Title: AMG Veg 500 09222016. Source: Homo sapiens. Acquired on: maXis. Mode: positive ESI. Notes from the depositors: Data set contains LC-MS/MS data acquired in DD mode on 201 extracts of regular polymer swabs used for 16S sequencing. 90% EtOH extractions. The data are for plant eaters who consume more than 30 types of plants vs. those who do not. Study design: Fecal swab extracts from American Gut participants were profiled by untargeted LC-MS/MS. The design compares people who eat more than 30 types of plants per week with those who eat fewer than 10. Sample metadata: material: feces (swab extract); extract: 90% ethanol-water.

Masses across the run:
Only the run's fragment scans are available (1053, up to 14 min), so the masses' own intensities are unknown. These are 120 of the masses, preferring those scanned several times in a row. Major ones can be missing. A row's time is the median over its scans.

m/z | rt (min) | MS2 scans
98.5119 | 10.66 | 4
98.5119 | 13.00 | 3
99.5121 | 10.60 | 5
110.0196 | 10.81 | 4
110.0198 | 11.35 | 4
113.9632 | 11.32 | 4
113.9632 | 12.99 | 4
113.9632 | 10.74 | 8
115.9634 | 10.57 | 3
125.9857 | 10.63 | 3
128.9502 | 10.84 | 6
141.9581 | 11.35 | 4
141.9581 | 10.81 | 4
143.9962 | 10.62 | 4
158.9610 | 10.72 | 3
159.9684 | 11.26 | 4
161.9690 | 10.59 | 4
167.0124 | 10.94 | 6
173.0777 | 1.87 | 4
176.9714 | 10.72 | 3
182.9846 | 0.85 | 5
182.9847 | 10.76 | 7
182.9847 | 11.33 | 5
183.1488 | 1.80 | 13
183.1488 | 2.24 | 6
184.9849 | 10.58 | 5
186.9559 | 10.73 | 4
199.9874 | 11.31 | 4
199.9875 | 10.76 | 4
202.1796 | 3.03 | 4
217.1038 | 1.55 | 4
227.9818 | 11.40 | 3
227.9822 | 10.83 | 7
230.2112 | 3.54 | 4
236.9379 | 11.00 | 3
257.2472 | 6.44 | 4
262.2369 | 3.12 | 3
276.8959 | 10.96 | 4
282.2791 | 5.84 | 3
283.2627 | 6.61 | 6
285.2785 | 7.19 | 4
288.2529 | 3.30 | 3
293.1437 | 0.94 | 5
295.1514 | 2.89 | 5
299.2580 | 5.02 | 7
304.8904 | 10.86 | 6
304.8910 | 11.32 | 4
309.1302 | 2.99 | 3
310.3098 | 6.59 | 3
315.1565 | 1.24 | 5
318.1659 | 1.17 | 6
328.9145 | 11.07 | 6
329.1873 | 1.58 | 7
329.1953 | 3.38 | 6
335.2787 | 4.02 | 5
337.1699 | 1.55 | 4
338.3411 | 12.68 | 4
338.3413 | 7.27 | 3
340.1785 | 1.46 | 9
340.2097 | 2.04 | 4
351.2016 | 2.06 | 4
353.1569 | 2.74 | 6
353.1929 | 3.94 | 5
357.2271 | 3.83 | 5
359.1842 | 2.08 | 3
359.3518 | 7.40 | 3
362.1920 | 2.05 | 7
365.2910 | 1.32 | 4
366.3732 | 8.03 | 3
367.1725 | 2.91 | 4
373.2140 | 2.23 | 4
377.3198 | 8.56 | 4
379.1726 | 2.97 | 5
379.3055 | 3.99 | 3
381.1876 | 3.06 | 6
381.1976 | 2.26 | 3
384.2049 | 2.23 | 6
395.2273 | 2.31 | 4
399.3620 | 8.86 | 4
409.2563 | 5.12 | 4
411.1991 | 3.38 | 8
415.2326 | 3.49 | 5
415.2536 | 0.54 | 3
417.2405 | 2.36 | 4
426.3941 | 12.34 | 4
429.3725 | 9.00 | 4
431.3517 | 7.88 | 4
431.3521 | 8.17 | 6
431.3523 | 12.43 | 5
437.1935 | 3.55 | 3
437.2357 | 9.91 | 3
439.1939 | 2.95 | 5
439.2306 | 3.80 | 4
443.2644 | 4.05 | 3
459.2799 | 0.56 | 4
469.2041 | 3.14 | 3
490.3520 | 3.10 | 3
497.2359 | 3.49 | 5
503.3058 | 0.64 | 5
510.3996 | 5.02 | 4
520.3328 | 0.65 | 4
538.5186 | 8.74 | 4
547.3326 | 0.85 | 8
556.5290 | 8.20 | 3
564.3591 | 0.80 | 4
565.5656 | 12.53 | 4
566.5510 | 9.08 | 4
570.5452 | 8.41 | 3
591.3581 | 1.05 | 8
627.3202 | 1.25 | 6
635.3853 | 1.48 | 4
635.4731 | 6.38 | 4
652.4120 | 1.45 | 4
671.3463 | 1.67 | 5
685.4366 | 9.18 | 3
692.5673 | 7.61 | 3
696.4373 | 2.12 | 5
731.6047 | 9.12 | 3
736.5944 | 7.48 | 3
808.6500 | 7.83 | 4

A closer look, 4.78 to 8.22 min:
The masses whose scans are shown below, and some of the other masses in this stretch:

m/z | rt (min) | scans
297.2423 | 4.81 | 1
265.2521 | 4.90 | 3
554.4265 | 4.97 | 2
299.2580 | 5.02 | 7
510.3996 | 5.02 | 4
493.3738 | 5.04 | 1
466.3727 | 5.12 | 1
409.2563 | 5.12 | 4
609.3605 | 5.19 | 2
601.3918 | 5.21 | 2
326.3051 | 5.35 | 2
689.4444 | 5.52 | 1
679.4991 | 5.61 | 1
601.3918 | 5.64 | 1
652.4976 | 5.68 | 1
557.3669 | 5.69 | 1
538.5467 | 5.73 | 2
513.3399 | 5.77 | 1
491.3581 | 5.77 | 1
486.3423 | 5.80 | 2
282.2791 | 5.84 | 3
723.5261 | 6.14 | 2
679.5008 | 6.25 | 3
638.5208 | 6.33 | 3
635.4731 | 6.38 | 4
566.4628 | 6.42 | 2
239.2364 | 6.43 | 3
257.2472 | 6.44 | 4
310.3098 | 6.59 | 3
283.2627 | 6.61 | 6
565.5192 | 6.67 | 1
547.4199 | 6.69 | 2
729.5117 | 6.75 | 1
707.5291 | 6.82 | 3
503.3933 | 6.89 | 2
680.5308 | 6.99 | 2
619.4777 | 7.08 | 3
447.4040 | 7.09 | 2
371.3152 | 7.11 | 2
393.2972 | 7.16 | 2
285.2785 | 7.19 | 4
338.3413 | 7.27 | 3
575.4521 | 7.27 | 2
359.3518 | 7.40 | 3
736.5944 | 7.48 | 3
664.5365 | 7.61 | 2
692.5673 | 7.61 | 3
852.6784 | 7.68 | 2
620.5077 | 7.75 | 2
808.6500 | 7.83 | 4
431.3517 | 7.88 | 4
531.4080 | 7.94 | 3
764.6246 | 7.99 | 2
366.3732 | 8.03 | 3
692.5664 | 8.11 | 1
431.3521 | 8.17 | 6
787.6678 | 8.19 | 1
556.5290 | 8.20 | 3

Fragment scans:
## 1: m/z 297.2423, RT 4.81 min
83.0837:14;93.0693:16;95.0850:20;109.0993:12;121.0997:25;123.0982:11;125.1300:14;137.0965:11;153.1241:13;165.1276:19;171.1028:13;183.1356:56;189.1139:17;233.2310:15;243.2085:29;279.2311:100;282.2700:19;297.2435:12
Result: The ion is C18H33O3+.

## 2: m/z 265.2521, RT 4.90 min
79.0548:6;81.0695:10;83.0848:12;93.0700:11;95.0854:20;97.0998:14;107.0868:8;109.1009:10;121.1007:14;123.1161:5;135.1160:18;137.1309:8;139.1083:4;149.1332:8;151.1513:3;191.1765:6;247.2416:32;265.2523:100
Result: The ion is C18H33O+. Estimated probability 1.00. Likely class: Fatty Acyls.
Peak assignments: 265.2523 C18H33O+ (precursor); 247.2416 C18H31+ (H2O lost); 135.1160 C10H15+; 123.1161 C9H15+; 121.1007 C9H13+; 109.1009 C8H13+; 95.0854 C7H11+; 93.0700 C7H9+; 83.0848 C6H11+; 81.0695 C6H9+; 79.0548 C6H7+

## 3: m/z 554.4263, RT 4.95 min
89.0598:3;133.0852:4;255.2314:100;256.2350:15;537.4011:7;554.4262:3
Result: Likely CCCCCCCCCCCCCC(=O)OCCOCCOCCOCCOCCOCCOCCO or a close isomer (C28H56O9, [M+NH4]+). Estimated probability 0.74. Likely class: Fatty Acyls.
Peak assignments: 554.4262 C28H60NO9+ (precursor); 255.2314 C16H31O2+; 133.0852 C6H13O3+

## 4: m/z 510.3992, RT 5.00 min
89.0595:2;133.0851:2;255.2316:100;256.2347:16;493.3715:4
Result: [M+NH4]+ of C26H52O8; a weak lead is CCCCCCCCCCCCCC(=O)OCCOCCOCCOCCOCCOCCO or something close to it. Estimated probability 0.60. Likely class: Fatty Acyls.
Peak assignments: 493.3715 C26H53O8+ (NH3 lost); 255.2316 C16H31O2+

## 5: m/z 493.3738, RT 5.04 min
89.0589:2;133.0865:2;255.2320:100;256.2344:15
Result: Comes out with scan 4, and the two masses fit one molecule, C26H52O8, as [M+NH4]+ there and [M+H]+ here. That would make the ion C26H53O8+.

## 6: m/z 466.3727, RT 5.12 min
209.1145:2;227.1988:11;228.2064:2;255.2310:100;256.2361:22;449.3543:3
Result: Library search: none. Tentative formulas, best first: C24H52NO7+, score 0.24.

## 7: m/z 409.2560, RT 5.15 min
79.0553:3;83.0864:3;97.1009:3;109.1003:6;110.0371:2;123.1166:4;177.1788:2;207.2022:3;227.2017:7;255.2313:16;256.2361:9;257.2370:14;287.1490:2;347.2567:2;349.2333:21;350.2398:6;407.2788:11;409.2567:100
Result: Ion formula probably C21H38NaO6+.

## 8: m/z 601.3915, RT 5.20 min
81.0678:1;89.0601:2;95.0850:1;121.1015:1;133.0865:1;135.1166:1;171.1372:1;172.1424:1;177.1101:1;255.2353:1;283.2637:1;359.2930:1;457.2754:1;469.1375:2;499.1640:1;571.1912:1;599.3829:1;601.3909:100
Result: Ion formula probably C36H57O5S+. This scan alone may not settle the call.

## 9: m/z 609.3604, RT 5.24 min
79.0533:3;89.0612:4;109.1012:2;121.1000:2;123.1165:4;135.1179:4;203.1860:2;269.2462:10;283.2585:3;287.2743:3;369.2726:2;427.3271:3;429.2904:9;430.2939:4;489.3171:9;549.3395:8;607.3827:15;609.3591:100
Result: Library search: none. No formula scored well. Losses from the precursor: C2H4O2 to 549.3395. Fragments with one fitting formula: 123.1165 C9H15+, 109.1012 C8H13+.

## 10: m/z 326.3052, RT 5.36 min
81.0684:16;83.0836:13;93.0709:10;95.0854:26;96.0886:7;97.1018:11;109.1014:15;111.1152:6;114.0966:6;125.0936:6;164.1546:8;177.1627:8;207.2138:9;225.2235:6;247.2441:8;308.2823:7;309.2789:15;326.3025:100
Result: C20H40NO2+; most likely C20H39NO2 as [M+H]+. No structure assigned.

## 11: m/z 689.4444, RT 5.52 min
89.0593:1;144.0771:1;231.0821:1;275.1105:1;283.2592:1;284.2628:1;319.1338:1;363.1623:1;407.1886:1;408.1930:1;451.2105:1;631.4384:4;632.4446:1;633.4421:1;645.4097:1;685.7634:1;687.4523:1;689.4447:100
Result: Likely CCCCCCCCCCCCCCCC(=O)OCCOCCOCCOCCOCCOCCOCCOCCOCC(=O)O or a close isomer (C34H66O12, [M+Na]+). Estimated probability 0.72.
Peak assignments: 689.4447 C34H66NaO12+ (precursor); 275.1105 C12H19O7+; 231.0821 C8H16NaO6+; 89.0593 C4H9O2+

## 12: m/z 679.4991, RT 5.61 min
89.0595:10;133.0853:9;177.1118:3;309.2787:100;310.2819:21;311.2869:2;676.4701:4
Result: Ion formula probably C36H71O11+. Another ion of the same compound would help confirm this. Estimated probability 0.65.
Peak assignments: 309.2787 C20H37O2+; 133.0853 C6H13O3+; 89.0595 C4H9O2+

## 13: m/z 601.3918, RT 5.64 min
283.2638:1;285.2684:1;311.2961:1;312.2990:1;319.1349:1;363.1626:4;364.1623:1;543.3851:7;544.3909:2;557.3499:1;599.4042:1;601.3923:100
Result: Likely CCCCCCCCCCCCCCCC(=O)OCCOCCOCCOCCOCCOCCOCC(=O)O or a close isomer (C30H58O10, [M+Na]+). Estimated probability 0.73.
Peak assignments: 601.3923 C30H58NaO10+ (precursor); 319.1349 C12H24NaO8+

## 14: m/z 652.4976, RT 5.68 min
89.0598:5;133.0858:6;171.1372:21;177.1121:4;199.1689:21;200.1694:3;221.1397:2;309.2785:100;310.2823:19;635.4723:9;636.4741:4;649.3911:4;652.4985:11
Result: [M+NH4]+ of C34H66O10; a weak lead is CCCCCCCCC=CCCCCCCCC(=O)OCCOCCOCCOCCOCCOCCOCCOCCO or something close to it. Estimated probability 0.52. Likely class: Fatty Acyls.
Peak assignments: 652.4985 C34H70NO10+ (precursor); 635.4723 C34H67O10+ (NH3 lost); 309.2785 C20H37O2+; 199.1689 C12H23O2+; 171.1372 C10H19O2+
Possible structures for C34H66O10 [M+NH4]+ (probability): CCCCCCCCC=CCCCCCCCC(=O)OCCOCCOCCOCCOCCOCCOCCOCCO 33%; something else 67%

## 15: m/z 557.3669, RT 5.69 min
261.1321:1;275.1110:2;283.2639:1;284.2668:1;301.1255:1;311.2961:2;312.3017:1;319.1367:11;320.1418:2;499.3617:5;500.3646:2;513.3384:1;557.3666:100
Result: Likely CCCCCCCCCCCCCCCC(=O)OCCOCCOCCOCCOCCOCC(=O)O or a close isomer (C28H54O9, [M+Na]+). Estimated probability 0.74. Likely class: Carboxylic acids and derivatives.
Peak assignments: 557.3666 C28H54NaO9+ (precursor); 499.3617 C28H51O7+; 319.1367 C14H23O8+; 301.1255 C12H22NaO7+; 275.1110 C12H19O7+; 261.1321 C12H21O6+

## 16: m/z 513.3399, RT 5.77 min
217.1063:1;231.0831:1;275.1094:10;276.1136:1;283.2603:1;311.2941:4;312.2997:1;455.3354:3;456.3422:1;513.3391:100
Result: Likely CCCCCCCCCCCCCCCC(=O)OCCOCCOCCOCCOCC(=O)O or a close isomer (C26H50O8, [M+Na]+). Estimated probability 0.73. Likely class: Carboxylic acids and derivatives. Another ion of the same compound would help confirm this.
Peak assignments: 513.3391 C26H50NaO8+ (precursor); 455.3354 C26H47O6+; 311.2941 C20H39O2+; 275.1094 C10H20NaO7+; 231.0831 C8H16NaO6+; 217.1063 C10H17O5+

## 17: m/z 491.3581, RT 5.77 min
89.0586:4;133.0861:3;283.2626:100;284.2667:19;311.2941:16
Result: Comes out with scan 16, and the two masses fit one molecule, C26H50O8, as [M+Na]+ there and [M+H]+ here. Likely CCCCCCCCCCCCCCCC(=O)OCCOCCOCCOCCOCC(=O)O or a close isomer (C26H50O8, [M+H]+). Estimated probability 0.76. Likely class: Carboxylic acids and derivatives.
Peak assignments: 311.2941 C20H39O2+; 283.2626 C18H35O2+; 89.0586 C4H9O2+

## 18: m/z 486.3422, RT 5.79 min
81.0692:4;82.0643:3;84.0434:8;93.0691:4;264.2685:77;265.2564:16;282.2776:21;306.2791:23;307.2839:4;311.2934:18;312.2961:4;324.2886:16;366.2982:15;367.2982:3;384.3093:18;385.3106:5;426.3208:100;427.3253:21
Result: [M+H]+ of C26H47NO7; a weak lead is [(2S,3S,4R)-2-acetamido-3,4-diacetyloxyoctadecyl] acetate, CCCCCCCCCCCCCCC(OC(C)=O)C(OC(C)=O)C(COC(C)=O)NC(C)=O or something close to it. Estimated probability 0.58. Likely class: Carboxylic acids and derivatives.
Peak assignments: 426.3208 C24H44NO5+ (C2H4O2 lost); 384.3093 C22H42NO4+; 366.2982 C22H40NO3+; 324.2886 C20H38NO2+; 311.2934 C20H39O2+; 306.2791 C20H36NO+; 282.2776 C18H36NO+; 264.2685 C18H34N+; 84.0434 C4H6NO+; 81.0692 C6H9+

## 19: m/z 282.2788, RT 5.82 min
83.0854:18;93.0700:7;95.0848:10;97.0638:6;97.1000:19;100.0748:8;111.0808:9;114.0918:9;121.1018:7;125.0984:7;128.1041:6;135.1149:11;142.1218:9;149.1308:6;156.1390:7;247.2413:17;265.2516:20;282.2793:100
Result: C18H36NO+; most likely C18H35NO as [M+H]+. No structure assigned. Estimated probability 0.73. Likely class: Fatty Acyls.
Peak assignments: 282.2793 C18H36NO+ (precursor); 265.2516 C18H33O+ (NH3 lost); 247.2413 C18H31+ (H2O + NH3 lost); 142.1218 C8H16NO+; 114.0918 C6H12NO+; 111.0808 C7H11O+; 100.0748 C5H10NO+; 97.1000 C7H13+; 97.0638 C6H9O+; 95.0848 C7H11+; 93.0700 C7H9+; 83.0854 C6H11+

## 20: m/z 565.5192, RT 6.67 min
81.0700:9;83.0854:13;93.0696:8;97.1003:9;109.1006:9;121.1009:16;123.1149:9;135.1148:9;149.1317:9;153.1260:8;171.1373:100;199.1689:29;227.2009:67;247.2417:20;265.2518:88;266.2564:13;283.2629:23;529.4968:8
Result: Ion formula probably C36H69O4+. Estimated probability 0.90. Likely class: Fatty Acyls.
Peak assignments: 529.4968 C36H65O2+ (2 H2O lost); 283.2629 C18H35O2+; 265.2518 C18H33O+; 247.2417 C18H31+; 199.1689 C12H23O2+; 171.1373 C10H19O2+; 153.1260 C10H17O+; 149.1317 C11H17+; 121.1009 C9H13+; 109.1006 C8H13+; 97.1003 C7H13+; 93.0696 C7H9+; 83.0854 C6H11+; 81.0700 C6H9+

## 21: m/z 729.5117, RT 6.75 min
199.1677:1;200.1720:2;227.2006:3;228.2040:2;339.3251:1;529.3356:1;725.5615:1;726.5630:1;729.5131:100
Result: Ion formula probably C38H74NaO11+. Another ion of the same compound would help confirm this.

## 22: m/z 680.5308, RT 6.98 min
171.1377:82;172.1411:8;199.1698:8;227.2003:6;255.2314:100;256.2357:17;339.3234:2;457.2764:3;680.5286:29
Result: C36H74NO10+; most likely C36H70O10 as [M+NH4]+. No structure assigned. Estimated probability 0.97.
Peak assignments: 680.5286 C36H74NO10+ (precursor); 255.2314 C16H31O2+; 227.2003 C14H27O2+; 171.1377 C10H19O2+
Possible structures for C36H70O10 [M+NH4]+ (probability): CCCCCCCCCCCCCC(=O)OCCOCCOCCOCCOCCOCCOCCOC(=O)CCCCCCC (in silico) 20%; something else 80%

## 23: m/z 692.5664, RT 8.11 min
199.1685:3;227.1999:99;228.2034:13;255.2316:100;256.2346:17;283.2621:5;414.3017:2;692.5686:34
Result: C38H78NO9+; most likely C38H74O9 as [M+NH4]+. No structure assigned. Estimated probability 0.92.
Peak assignments: 692.5686 C38H78NO9+ (precursor); 283.2621 C18H35O2+; 255.2316 C16H31O2+; 227.1999 C14H27O2+
Possible structures for C38H74O9 [M+NH4]+ (probability): CCCCCCCCCCCCCC(=O)OCCOCCOCCOCCOCCOCCOC(=O)CCCCCCCCCCC (in silico) 22%; something else 78%

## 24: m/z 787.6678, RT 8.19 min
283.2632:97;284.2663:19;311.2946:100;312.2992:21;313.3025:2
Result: Ion formula probably C46H91O9+.

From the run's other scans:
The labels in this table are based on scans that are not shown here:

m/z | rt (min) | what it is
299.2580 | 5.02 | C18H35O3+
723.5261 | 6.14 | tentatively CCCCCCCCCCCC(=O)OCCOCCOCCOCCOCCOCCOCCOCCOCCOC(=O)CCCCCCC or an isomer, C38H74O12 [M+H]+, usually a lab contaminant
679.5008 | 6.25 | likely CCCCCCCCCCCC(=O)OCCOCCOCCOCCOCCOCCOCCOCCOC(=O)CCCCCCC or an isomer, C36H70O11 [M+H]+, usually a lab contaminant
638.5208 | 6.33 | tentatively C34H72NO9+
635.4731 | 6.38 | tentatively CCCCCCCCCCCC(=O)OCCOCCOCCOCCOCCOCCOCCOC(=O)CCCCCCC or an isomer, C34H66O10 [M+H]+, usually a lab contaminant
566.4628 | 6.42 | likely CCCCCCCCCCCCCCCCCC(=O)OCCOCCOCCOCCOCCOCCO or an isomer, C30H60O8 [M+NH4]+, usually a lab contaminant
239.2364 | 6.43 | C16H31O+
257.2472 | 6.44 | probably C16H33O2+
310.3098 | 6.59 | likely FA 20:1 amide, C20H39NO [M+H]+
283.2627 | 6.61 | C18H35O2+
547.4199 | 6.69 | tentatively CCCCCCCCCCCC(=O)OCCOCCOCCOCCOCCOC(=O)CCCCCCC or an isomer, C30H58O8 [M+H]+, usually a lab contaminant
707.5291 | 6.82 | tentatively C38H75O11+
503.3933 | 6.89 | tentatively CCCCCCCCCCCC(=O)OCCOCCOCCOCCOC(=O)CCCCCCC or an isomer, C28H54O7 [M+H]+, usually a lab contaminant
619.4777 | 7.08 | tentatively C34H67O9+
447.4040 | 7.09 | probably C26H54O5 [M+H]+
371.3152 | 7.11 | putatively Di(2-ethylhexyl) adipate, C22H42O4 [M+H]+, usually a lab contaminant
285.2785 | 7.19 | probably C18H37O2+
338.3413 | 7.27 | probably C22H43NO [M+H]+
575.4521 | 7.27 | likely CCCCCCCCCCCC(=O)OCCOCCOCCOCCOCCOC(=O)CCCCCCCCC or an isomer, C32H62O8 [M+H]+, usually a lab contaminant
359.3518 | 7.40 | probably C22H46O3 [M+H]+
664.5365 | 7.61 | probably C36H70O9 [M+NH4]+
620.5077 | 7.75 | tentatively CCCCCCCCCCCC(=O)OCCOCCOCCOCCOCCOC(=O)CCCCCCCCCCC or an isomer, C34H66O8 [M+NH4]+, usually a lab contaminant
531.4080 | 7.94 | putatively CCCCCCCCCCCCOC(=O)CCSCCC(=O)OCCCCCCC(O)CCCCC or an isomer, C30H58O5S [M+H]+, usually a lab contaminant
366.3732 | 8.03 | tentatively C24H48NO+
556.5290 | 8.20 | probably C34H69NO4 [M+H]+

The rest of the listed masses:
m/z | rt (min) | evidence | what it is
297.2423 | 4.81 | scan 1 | probably C18H33O3+
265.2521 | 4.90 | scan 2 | C18H33O+
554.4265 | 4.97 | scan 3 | likely CCCCCCCCCCCCCC(=O)OCCOCCOCCOCCOCCOCCOCCO or an isomer, C28H56O9 [M+NH4]+, usually a lab contaminant
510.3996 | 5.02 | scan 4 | tentatively CCCCCCCCCCCCCC(=O)OCCOCCOCCOCCOCCOCCO or an isomer, C26H52O8 [M+NH4]+, usually a lab contaminant
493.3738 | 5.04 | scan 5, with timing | probably [M+H]+ of the molecule that gives 510.3996 (tentatively CCCCCCCCCCCCCC(=O)OCCOCCOCCOCCOCCOCCO or an isomer), usually a lab contaminant
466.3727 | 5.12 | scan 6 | not assigned
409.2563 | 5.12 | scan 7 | tentatively C21H38NaO6+
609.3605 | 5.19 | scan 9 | not assigned
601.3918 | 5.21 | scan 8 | tentatively C36H57O5S+
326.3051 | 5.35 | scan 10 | probably C20H39NO2 [M+H]+
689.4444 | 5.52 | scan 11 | likely CCCCCCCCCCCCCCCC(=O)OCCOCCOCCOCCOCCOCCOCCOCCOCC(=O)O or an isomer, C34H66O12 [M+Na]+, usually a lab contaminant
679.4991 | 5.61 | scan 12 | tentatively C36H71O11+
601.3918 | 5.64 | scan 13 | likely CCCCCCCCCCCCCCCC(=O)OCCOCCOCCOCCOCCOCCOCC(=O)O or an isomer, C30H58O10 [M+Na]+, usually a lab contaminant
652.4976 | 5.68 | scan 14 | tentatively CCCCCCCCC=CCCCCCCCC(=O)OCCOCCOCCOCCOCCOCCOCCOCCO or an isomer, C34H66O10 [M+NH4]+, usually a lab contaminant
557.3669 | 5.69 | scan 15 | likely CCCCCCCCCCCCCCCC(=O)OCCOCCOCCOCCOCCOCC(=O)O or an isomer, C28H54O9 [M+Na]+, usually a lab contaminant
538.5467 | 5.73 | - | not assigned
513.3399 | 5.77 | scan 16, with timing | probably [M+Na]+ of the molecule that gives 491.3581 (likely CCCCCCCCCCCCCCCC(=O)OCCOCCOCCOCCOCC(=O)O or an isomer), usually a lab contaminant
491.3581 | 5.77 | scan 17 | likely CCCCCCCCCCCCCCCC(=O)OCCOCCOCCOCCOCC(=O)O or an isomer, C26H50O8 [M+H]+, usually a lab contaminant
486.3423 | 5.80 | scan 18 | tentatively [(2S,3S,4R)-2-acetamido-3,4-diacetyloxyoctadecyl] acetate or an isomer, C26H47NO7 [M+H]+
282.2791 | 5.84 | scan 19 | probably C18H35NO [M+H]+
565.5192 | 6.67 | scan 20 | tentatively C36H69O4+
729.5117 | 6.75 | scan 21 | tentatively C38H74NaO11+
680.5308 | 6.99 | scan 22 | probably C36H70O10 [M+NH4]+
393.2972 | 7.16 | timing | probably [M+Na]+ of the molecule that gives 371.3152 (putatively Di(2-ethylhexyl) adipate), usually a lab contaminant
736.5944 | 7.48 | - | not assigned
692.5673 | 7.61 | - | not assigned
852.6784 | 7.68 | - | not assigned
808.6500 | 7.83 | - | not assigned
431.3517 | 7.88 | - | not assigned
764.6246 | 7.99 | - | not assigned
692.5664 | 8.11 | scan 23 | probably C38H74O9 [M+NH4]+
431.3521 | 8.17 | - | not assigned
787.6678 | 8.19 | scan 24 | tentatively C46H91O9+

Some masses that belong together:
- At 5.02 min, 2 masses probably come from one molecule, tentatively CCCCCCCCCCCCCC(=O)OCCOCCOCCOCCOCCOCCO or an isomer (C26H52O8), usually a lab contaminant: 510.3996 [M+NH4]+ and 493.3738 [M+H]+.
- At 5.77 min, 2 masses probably come from one molecule, likely CCCCCCCCCCCCCCCC(=O)OCCOCCOCCOCCOCC(=O)O or an isomer (C26H50O8), usually a lab contaminant: 491.3581 [M+H]+ and 513.3399 [M+Na]+.
- At 7.11 min, 2 masses probably come from one molecule, putatively Di(2-ethylhexyl) adipate (C22H42O4), usually a lab contaminant: 371.3152 [M+H]+ and 393.2972 [M+Na]+.